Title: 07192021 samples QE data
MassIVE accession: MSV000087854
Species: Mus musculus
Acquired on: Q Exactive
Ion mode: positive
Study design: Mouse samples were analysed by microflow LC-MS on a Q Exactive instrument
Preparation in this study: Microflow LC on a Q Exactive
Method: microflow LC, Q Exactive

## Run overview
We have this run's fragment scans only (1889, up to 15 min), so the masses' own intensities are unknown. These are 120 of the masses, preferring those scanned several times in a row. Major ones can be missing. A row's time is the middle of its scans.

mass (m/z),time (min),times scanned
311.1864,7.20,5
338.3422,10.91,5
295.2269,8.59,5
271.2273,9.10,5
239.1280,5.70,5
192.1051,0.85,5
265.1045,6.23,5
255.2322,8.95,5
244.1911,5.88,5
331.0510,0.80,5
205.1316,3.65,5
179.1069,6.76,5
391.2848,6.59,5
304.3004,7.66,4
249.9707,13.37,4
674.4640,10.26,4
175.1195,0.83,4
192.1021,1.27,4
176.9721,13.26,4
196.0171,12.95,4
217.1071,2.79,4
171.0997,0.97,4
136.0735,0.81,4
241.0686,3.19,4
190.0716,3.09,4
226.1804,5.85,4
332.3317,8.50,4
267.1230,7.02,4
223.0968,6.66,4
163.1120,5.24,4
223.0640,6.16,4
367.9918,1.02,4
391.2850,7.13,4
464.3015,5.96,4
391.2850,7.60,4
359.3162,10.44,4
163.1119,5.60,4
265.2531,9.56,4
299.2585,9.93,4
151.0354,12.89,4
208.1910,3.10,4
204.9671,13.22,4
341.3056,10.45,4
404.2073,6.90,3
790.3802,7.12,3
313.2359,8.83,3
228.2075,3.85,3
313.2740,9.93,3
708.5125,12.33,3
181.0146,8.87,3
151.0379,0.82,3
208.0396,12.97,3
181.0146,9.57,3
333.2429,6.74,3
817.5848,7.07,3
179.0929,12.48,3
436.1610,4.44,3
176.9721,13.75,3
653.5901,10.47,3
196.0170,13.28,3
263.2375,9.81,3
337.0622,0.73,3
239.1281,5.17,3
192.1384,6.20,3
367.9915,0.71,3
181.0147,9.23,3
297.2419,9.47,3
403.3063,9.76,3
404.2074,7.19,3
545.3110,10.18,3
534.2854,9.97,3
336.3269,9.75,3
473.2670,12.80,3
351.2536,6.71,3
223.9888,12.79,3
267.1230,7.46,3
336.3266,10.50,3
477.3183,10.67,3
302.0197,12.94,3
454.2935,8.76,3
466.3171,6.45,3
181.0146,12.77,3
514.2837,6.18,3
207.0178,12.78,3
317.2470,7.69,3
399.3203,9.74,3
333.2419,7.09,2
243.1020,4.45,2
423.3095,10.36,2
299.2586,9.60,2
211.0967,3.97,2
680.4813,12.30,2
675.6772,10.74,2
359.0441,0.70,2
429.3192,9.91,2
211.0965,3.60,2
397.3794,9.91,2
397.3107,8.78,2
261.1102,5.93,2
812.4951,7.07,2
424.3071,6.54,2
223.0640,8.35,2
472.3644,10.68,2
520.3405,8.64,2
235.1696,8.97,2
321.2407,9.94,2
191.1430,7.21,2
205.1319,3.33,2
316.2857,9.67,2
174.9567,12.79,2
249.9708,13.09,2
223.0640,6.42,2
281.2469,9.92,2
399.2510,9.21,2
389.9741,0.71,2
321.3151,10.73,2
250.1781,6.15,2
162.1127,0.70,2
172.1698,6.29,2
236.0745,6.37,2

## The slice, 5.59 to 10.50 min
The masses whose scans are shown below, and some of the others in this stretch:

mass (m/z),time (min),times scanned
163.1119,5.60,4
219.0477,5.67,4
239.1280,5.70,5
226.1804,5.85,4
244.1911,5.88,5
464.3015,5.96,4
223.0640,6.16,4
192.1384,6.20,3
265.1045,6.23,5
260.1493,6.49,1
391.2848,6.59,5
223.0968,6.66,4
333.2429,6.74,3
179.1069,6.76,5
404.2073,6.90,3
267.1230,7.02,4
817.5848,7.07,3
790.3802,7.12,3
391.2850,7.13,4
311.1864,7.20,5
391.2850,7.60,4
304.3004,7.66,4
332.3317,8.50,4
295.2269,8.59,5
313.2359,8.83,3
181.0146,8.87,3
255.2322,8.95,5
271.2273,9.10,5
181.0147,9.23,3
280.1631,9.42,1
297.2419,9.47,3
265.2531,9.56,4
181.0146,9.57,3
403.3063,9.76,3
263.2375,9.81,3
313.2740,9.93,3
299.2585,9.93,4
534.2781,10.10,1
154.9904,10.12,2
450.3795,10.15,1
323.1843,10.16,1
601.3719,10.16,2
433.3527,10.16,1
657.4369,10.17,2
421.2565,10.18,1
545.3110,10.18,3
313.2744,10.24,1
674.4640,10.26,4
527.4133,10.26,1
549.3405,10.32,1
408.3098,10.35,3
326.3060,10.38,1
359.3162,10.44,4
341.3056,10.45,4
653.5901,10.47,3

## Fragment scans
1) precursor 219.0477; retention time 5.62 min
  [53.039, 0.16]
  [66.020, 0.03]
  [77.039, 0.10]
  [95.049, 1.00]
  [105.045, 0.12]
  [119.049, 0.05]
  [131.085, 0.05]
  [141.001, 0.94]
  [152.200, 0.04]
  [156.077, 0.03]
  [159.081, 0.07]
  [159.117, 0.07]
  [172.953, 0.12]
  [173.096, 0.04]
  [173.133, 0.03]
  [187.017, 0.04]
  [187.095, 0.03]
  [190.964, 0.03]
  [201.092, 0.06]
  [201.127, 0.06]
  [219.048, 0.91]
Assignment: [M+H]+ of C12H10O2S, probably Diphenylsulfone, O=S(=O)(c1ccccc1)c1ccccc1. Class: Benzene and substituted derivatives.
Chance of each structure for C12H10O2S [M+H]+:
- Diphenylsulfone, O=S(=O)(c1ccccc1)c1ccccc1 0.87
- not listed 0.13
Peaks:
- m/z 53.039 C4H5+
- m/z 77.039 C6H5+ phenyl
- m/z 95.049 C6H7O+
- m/z 119.049 C8H7O+ (loss of C4H4OS)
- m/z 131.085 C10H11+ (loss of C2O2S)
- m/z 141.001 C6H5O2S+ (loss of C6H6)
- m/z 159.081 C11H11O+ (loss of COS)
- m/z 219.048 precursor

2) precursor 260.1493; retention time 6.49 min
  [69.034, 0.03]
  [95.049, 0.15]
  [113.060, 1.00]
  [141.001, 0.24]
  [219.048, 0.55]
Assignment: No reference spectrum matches. No confident formula. Fragments with one fitting formula: 113.060 C6H9O2+, 95.049 C6H7O+.

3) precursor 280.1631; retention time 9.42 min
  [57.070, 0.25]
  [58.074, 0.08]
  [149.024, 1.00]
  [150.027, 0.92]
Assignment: [M+H]+ of C16H22O4; a weak lead is Dibutyl phthalate, CCCCOC(=O)c1ccccc1C(=O)OCCCC or something close to it. The selected precursor is its M+1 isotope peak.

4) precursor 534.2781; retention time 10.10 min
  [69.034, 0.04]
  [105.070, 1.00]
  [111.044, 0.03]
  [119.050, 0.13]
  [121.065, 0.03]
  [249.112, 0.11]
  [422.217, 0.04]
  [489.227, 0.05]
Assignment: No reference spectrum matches. No confident formula. Fragments with one fitting formula: 105.070 C8H9+.

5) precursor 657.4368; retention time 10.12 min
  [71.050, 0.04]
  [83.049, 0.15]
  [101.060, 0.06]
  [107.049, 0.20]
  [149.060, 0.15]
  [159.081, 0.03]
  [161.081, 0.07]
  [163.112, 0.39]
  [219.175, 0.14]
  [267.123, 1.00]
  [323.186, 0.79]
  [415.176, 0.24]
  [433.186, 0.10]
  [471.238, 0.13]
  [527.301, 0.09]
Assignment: Tentatively CC(C)(C)c1cc(CCC(=O)OCC(CO)(CO)COC(=O)CCc2cc(C(C)(C)C)c(O)c(C(C)(C)C)c2)cc(C(C)(C)C)c1O (C39H60O8, [M+H]+). Class: Benzene and substituted derivatives.
Chance of each structure for C39H60O8 [M+H]+:
- CC(C)(C)c1cc(CCC(=O)OCC(CO)(CO)COC(=O)CCc2cc(C(C)(C)C)c(O)c(C(C)(C)C)c2)cc(C(C)(C)C)c1O 0.62
- CC(C)(C)c1cc(CCC(=O)OCC(C)(COC(=O)CCc2cc(C(C)(C)C)c(O)c(C(C)(C)C)c2)C(O)O)cc(C(C)(C)C)c1O 0.07
- not listed 0.31
Peaks:
- m/z 71.050 C4H7O+
- m/z 83.049 C5H7O+
- m/z 101.060 C5H9O2+
- m/z 107.049 C7H7O+
- m/z 149.060 C9H9O2+
- m/z 161.081 C7H13O4+
- m/z 163.112 C11H15O+
- m/z 219.175 C15H23O+
- m/z 267.123 C14H19O5+
- m/z 323.186 C18H27O5+
- m/z 415.176 C23H27O7+
- m/z 433.186 C23H29O8+
- m/z 471.238 C27H35O7+
- m/z 527.301 C31H43O7+

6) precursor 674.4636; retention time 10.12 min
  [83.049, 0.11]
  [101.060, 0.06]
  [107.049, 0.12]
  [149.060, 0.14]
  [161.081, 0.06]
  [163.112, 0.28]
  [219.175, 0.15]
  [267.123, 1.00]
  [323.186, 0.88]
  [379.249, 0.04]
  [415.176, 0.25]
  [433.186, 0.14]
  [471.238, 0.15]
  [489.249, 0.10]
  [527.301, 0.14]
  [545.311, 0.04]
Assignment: [M+NH4]+ of C39H60O8, probably CC(C)(C)c1cc(CCC(=O)OCC(CO)(CO)COC(=O)CCc2cc(C(C)(C)C)c(O)c(C(C)(C)C)c2)cc(C(C)(C)C)c1O.
Chance of each structure for C39H60O8 [M+NH4]+:
- CC(C)(C)c1cc(CCC(=O)OCC(CO)(CO)COC(=O)CCc2cc(C(C)(C)C)c(O)c(C(C)(C)C)c2)cc(C(C)(C)C)c1O 0.77
- not listed 0.23
Peaks:
- m/z 83.049 C5H7O+
- m/z 101.060 C5H9O2+
- m/z 107.049 C7H7O+ hydroxybenzyl
- m/z 149.060 C9H9O2+
- m/z 161.081 C7H13O4+
- m/z 163.112 C11H15O+
- m/z 219.175 C15H23O+
- m/z 267.123 C14H19O5+
- m/z 323.186 C18H27O5+
- m/z 433.186 C23H29O8+
- m/z 489.249 C27H37O8+

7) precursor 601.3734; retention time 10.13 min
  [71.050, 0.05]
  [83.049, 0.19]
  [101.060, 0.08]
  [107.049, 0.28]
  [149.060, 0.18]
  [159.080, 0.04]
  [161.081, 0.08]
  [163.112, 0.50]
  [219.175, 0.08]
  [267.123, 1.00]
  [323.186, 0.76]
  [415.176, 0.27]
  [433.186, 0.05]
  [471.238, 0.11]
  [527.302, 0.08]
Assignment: Best ion formula, uncertain: C35H53O8+.
Chance of each structure for C35H52O8 [M+H]+:
- CC(C)(C)c1cc(CCC(=O)OCC(CO)(CO)COC(=O)CCc2cc(C(C)(C)C)c(O)c(C(C)(C)C)c2)ccc1O (in silico) 0.16
- not listed 0.84
Peaks:
- m/z 71.050 C4H7O+
- m/z 83.049 C5H7O+
- m/z 101.060 C5H9O2+
- m/z 107.049 C7H7O+
- m/z 149.060 C9H9O2+
- m/z 161.081 C7H13O4+
- m/z 163.112 C11H15O+
- m/z 219.175 C15H23O+
- m/z 267.123 C14H19O5+
- m/z 323.186 C18H27O5+
- m/z 415.176 C23H27O7+
- m/z 433.186 C23H29O8+
- m/z 471.238 C27H35O7+
- m/z 527.302 C31H43O7+ (loss of C4H10O)

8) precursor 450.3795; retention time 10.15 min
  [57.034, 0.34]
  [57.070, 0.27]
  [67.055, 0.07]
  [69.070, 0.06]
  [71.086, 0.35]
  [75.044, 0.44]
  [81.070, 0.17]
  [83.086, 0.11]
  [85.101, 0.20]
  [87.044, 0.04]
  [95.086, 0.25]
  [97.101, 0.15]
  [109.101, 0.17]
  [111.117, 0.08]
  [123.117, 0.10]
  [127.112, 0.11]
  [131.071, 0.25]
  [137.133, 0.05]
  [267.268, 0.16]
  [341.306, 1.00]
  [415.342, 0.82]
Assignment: [M+NH4]+ of C24H48O6; a weak lead is 3-(2,3-Dihydroxypropoxy)-2-hydroxypropyl stearate, CCCCCCCCCCCCCCCCCC(=O)OCC(O)COCC(O)CO or something close to it. Class: Glycerolipids.
Peaks:
- m/z 57.034 C3H5O+
- m/z 57.070 C4H9+
- m/z 67.055 C5H7+
- m/z 69.070 C5H9+
- m/z 71.086 C5H11+
- m/z 75.044 C3H7O2+
- m/z 81.070 C6H9+
- m/z 83.086 C6H11+
- m/z 85.101 C6H13+
- m/z 95.086 C7H11+
- m/z 97.101 C7H13+
- m/z 109.101 C8H13+
- m/z 111.117 C8H15+
- m/z 123.117 C9H15+
- m/z 127.112 C8H15O+
- m/z 131.071 C6H11O3+
- m/z 137.133 C10H17+
- m/z 341.306 C21H41O3+
- m/z 415.342 C24H47O5+ (loss of H2O + NH3)

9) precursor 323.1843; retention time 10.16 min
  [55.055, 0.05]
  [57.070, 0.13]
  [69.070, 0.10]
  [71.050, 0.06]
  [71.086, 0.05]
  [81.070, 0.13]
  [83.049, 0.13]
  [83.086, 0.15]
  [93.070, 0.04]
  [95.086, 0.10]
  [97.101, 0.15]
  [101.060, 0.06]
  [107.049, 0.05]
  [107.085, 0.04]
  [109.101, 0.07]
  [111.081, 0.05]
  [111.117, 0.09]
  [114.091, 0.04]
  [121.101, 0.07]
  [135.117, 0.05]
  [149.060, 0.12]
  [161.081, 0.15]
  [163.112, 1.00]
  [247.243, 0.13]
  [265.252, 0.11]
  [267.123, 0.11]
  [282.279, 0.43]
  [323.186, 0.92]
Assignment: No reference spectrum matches. No confident formula. Fragments with one fitting formula: 163.112 C11H15O+, 121.101 C9H13+, 111.117 C8H15+, 111.081 C7H11O+, 109.101 C8H13+, 101.060 C5H9O2+, 97.101 C7H13+, 95.086 C7H11+, 83.086 C6H11+, 83.049 C5H7O+, 81.070 C6H9+, 71.086 C5H11+, 71.050 C4H7O+, 69.070 C5H9+, 57.070 C4H9+, 55.055 C4H7+.

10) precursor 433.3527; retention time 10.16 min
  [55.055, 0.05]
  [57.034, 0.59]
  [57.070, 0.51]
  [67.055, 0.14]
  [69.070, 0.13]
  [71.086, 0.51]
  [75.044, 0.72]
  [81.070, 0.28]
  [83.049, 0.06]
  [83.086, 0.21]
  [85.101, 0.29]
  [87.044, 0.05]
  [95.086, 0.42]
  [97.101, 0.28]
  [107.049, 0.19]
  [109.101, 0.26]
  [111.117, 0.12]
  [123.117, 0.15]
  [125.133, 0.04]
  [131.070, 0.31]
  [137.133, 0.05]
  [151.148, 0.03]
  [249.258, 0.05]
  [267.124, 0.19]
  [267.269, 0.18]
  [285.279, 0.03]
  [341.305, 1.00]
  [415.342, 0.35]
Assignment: Comes out with scan 8, and together they fit one molecule, C24H48O6, as [M+NH4]+ there and [M+H]+ here. [M+H]+ of C24H48O6; a weak lead is 3-(2,3-Dihydroxypropoxy)-2-hydroxypropyl stearate, CCCCCCCCCCCCCCCCCC(=O)OCC(O)COCC(O)CO or something close to it.
Peaks:
- m/z 55.055 C4H7+
- m/z 57.034 C3H5O+
- m/z 57.070 C4H9+
- m/z 67.055 C5H7+
- m/z 69.070 C5H9+
- m/z 71.086 C5H11+
- m/z 75.044 C3H7O2+
- m/z 81.070 C6H9+
- m/z 83.049 C5H7O+
- m/z 83.086 C6H11+
- m/z 85.101 C6H13+
- m/z 87.044 C4H7O2+
- m/z 95.086 C7H11+
- m/z 97.101 C7H13+
- m/z 107.049 C7H7O+
- m/z 109.101 C8H13+
- m/z 111.117 C8H15+
- m/z 123.117 C9H15+
- m/z 125.133 C9H17+
- m/z 131.070 C6H11O3+
- m/z 137.133 C10H17+
- m/z 267.269 C18H35O+
- m/z 341.305 C21H41O3+ (loss of C3H8O3)
- m/z 415.342 C24H47O5+ (loss of H2O)

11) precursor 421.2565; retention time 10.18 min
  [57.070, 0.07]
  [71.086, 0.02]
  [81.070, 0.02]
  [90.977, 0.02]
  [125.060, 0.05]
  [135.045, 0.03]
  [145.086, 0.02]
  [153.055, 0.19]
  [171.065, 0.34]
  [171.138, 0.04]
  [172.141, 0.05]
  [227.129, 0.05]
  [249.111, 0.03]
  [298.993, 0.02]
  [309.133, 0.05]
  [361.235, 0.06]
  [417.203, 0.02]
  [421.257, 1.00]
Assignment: Likely formula C22H38O6 ([M+Na]+, ion C22H38NaO6+).
Peaks:
- m/z 57.070 C4H9+
- m/z 71.086 C5H11+
- m/z 81.070 C6H9+
- m/z 125.060 C7H9O2+
- m/z 135.045 C8H7O2+
- m/z 145.086 C7H13O3+
- m/z 153.055 C8H9O3+
- m/z 171.065 C8H11O4+
- m/z 171.138 C10H19O2+
- m/z 227.129 C12H19O4+
- m/z 249.111 C12H18NaO4+
- m/z 361.235 C20H34NaO4+ (loss of C2H4O2)
- m/z 421.257 precursor

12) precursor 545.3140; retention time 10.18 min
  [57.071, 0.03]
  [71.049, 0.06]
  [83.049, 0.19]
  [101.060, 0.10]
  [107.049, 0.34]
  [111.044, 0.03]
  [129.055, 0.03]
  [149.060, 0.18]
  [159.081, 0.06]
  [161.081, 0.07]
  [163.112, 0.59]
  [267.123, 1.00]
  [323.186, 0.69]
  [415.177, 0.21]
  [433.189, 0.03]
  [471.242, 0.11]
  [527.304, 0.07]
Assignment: [M+H]+ of C31H44O8, probably CC(C)(C)c1cc(CCC(=O)OCC(CO)(CO)COC(=O)CCc2ccc(O)c(C(C)(C)C)c2)ccc1O. Class: Benzene and substituted derivatives.
Chance of each structure for C31H44O8 [M+H]+:
- CC(C)(C)c1cc(CCC(=O)OCC(CO)(CO)COC(=O)CCc2ccc(O)c(C(C)(C)C)c2)ccc1O 0.72
- not listed 0.28
Peaks:
- m/z 71.049 C4H7O+
- m/z 83.049 C5H7O+
- m/z 101.060 C5H9O2+
- m/z 107.049 C7H7O+ hydroxybenzyl
- m/z 149.060 C9H9O2+
- m/z 159.081 C11H11O+
- m/z 161.081 C7H13O4+
- m/z 163.112 C11H15O+
- m/z 267.123 C14H19O5+
- m/z 323.186 C18H27O5+
- m/z 415.177 C23H27O7+

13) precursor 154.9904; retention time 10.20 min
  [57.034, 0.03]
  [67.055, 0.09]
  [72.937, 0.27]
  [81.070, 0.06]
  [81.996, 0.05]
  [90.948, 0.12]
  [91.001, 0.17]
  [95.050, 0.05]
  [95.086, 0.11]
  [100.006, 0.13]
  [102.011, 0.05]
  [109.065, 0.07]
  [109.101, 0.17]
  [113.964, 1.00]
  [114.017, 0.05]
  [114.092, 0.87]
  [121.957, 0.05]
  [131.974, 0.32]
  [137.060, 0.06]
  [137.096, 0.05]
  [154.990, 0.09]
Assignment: Probably not a sample metabolite as such: iron adduct ion, FeC4H7N2O+.

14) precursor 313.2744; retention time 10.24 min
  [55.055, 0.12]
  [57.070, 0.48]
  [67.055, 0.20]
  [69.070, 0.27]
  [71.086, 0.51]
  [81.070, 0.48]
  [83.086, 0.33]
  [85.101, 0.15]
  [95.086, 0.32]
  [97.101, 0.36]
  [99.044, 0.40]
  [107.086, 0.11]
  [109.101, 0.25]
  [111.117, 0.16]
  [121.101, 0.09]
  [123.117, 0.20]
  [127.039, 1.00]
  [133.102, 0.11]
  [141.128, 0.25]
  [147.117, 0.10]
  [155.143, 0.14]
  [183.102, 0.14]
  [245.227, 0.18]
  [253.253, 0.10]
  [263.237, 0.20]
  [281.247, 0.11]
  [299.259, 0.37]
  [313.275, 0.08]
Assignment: Ion formula C19H37O3+; adduct and structure open.
Peaks:
- m/z 55.055 C4H7+
- m/z 57.070 C4H9+
- m/z 67.055 C5H7+
- m/z 69.070 C5H9+
- m/z 71.086 C5H11+
- m/z 81.070 C6H9+
- m/z 83.086 C6H11+
- m/z 85.101 C6H13+
- m/z 95.086 C7H11+
- m/z 97.101 C7H13+
- m/z 99.044 C5H7O2+
- m/z 107.086 C8H11+
- m/z 109.101 C8H13+
- m/z 111.117 C8H15+
- m/z 121.101 C9H13+
- m/z 123.117 C9H15+
- m/z 133.102 C10H13+
- m/z 141.128 C9H17O+
- m/z 147.117 C11H15+
- m/z 155.143 C10H19O+
- m/z 245.227 C18H29+
- m/z 253.253 C17H33O+ (loss of C2H4O2)
- m/z 263.237 C18H31O+
- m/z 281.247 C18H33O2+ (loss of CH4O)
- m/z 299.259 C18H35O3+ (loss of CH2)
- m/z 313.275 precursor

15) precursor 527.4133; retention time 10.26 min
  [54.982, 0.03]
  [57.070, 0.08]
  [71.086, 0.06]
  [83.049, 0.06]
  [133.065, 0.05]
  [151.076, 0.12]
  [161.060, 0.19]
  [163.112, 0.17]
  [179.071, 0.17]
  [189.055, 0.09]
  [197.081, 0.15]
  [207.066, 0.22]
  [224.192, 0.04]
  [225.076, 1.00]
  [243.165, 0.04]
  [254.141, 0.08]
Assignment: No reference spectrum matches. No confident formula. Fragments with one fitting formula: 163.112 C11H15O+, 151.076 C9H11O2+, 83.049 C5H7O+, 71.086 C5H11+, 57.070 C4H9+.

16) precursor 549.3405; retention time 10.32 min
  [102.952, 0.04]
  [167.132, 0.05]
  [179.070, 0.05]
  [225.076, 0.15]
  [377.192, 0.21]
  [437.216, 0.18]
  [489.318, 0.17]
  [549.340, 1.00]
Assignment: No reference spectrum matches. No confident formula. Precursor loses C2H4O2 to 489.318.

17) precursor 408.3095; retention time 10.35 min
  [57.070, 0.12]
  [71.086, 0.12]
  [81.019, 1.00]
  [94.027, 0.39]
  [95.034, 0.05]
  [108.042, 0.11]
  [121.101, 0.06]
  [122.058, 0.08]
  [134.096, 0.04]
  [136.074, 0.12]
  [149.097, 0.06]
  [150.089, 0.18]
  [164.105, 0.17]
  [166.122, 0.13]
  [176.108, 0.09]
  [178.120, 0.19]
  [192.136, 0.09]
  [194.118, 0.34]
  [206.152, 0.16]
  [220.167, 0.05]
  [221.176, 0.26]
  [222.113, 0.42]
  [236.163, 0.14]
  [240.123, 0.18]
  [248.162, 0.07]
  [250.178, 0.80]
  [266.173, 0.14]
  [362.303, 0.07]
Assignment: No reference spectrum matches. No confident formula. Fragments with one fitting formula: 166.122 C10H16NO+, 149.097 C10H13O+, 121.101 C9H13+, 71.086 C5H11+, 57.070 C4H9+.

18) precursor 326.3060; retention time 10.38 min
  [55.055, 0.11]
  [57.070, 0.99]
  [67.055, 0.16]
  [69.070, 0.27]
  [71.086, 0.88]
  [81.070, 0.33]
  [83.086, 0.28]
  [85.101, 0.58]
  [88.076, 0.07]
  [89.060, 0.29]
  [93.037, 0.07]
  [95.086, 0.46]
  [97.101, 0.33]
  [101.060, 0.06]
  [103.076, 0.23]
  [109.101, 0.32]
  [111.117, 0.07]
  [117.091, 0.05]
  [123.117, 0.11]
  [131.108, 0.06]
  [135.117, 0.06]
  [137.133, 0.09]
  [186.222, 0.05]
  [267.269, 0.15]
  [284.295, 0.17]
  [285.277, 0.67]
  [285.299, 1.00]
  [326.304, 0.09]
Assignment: Ion formula C20H40NO2+; adduct and structure open.
Peaks:
- m/z 55.055 C4H7+
- m/z 57.070 C4H9+
- m/z 67.055 C5H7+
- m/z 69.070 C5H9+
- m/z 71.086 C5H11+
- m/z 81.070 C6H9+
- m/z 83.086 C6H11+
- m/z 85.101 C6H13+
- m/z 88.076 C4H10NO+
- m/z 95.086 C7H11+
- m/z 97.101 C7H13+
- m/z 101.060 C5H9O2+
- m/z 103.076 C5H11O2+
- m/z 109.101 C8H13+
- m/z 111.117 C8H15+
- m/z 117.091 C6H13O2+
- m/z 123.117 C9H15+
- m/z 131.108 C7H15O2+
- m/z 135.117 C10H15+
- m/z 137.133 C10H17+
- m/z 186.222 C12H28N+
- m/z 267.269 C18H35O+ (loss of C2H5NO)
- m/z 284.295 C18H38NO+ (loss of C2H2O)
- m/z 326.304 precursor

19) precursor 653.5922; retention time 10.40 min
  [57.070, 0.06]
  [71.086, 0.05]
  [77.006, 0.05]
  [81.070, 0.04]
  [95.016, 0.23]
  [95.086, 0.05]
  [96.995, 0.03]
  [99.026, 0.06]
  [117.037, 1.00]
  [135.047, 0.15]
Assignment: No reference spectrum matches. Candidate ion formulas, none certain: C41H81O3S+ 0.09. Fragments with one fitting formula: 95.086 C7H11+, 57.070 C4H9+.

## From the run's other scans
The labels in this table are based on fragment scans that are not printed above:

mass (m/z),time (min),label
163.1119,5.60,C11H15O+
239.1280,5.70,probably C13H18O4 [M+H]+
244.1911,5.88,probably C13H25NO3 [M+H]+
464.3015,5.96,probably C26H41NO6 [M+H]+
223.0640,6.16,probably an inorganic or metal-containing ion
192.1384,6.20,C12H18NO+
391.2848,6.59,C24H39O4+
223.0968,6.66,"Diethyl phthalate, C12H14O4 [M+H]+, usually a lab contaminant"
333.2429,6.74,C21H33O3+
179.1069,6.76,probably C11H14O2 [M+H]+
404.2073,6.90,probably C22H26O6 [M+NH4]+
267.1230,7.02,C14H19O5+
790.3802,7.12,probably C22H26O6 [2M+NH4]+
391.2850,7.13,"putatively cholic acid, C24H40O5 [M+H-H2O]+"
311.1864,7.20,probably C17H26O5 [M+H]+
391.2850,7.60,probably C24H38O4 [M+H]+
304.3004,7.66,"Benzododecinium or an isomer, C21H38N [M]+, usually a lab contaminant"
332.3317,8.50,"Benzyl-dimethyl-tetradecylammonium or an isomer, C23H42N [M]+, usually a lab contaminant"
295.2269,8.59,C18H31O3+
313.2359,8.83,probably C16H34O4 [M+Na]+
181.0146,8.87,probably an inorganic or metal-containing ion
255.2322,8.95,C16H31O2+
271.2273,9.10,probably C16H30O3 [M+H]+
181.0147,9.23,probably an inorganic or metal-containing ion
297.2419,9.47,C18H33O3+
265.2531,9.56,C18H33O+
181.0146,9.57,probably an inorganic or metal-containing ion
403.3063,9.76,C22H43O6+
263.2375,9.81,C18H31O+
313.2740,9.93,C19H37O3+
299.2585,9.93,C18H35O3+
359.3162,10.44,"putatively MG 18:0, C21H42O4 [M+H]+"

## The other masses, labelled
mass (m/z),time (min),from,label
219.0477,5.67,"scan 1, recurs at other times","likely Diphenylsulfone, C12H10O2S [M+H]+, usually a lab contaminant (perhaps background, or a peak's tail)"
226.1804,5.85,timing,probably [M+H-H2O]+ of the molecule that gives 244.1911 (C13H25NO3)
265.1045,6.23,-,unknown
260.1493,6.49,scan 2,unknown
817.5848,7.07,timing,probably [2M+H]+ of the molecule that gives 391.2850 (putatively cholic acid)
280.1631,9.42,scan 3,perhaps an isotope peak of C16H23O4+
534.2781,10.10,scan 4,unknown
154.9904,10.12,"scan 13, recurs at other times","probably an iron adduct ion (perhaps background, or a peak's tail)"
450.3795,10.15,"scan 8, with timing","probably [M+NH4]+ of the molecule that gives 433.3527 (C24H48O6), usually a lab contaminant"
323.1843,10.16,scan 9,unknown
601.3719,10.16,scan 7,tentatively C35H53O8+
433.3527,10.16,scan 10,"tentatively 3-(2,3-Dihydroxypropoxy)-2-hydroxypropyl stearate or an isomer, C24H48O6 [M+H]+, usually a lab contaminant"
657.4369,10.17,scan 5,"tentatively CC(C)(C)c1cc(CCC(=O)OCC(CO)(CO)COC(=O)CCc2cc(C(C)(C)C)c(O)c(C(C)(C)C)c2)cc(C(C)(C)C)c1O, C39H60O8 [M+H]+, usually a lab contaminant"
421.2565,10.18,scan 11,probably C22H38O6 [M+Na]+
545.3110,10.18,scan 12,"likely CC(C)(C)c1cc(CCC(=O)OCC(CO)(CO)COC(=O)CCc2ccc(O)c(C(C)(C)C)c2)ccc1O, C31H44O8 [M+H]+, usually a lab contaminant"
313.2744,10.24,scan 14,C19H37O3+
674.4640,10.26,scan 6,"likely CC(C)(C)c1cc(CCC(=O)OCC(CO)(CO)COC(=O)CCc2cc(C(C)(C)C)c(O)c(C(C)(C)C)c2)cc(C(C)(C)C)c1O, C39H60O8 [M+NH4]+, usually a lab contaminant"
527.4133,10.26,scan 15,unknown
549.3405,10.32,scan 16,unknown
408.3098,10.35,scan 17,unknown
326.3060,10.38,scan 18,C20H40NO2+
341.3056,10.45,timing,probably [M+H-H2O]+ of the molecule that gives 359.3162 (putatively MG 18:0)
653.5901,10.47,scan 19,unknown

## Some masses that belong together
- At 5.88 min, 2 masses probably come from one molecule, C13H25NO3: 244.1911 [M+H]+ and 226.1804 [M+H-H2O]+.
- At 7.13 min, 2 masses probably come from one molecule, putatively cholic acid (C24H40O5): 391.2850 [M+H-H2O]+ and 817.5848 [2M+H]+.
- At 10.16 min, 2 masses probably come from one molecule, tentatively 3-(2,3-Dihydroxypropoxy)-2-hydroxypropyl stearate or an isomer (C24H48O6), usually a lab contaminant: 433.3527 [M+H]+ and 450.3795 [M+NH4]+.
- At 10.44 min, 2 masses probably come from one molecule, putatively MG 18:0 (C21H42O4): 359.3162 [M+H]+ and 341.3056 [M+H-H2O]+.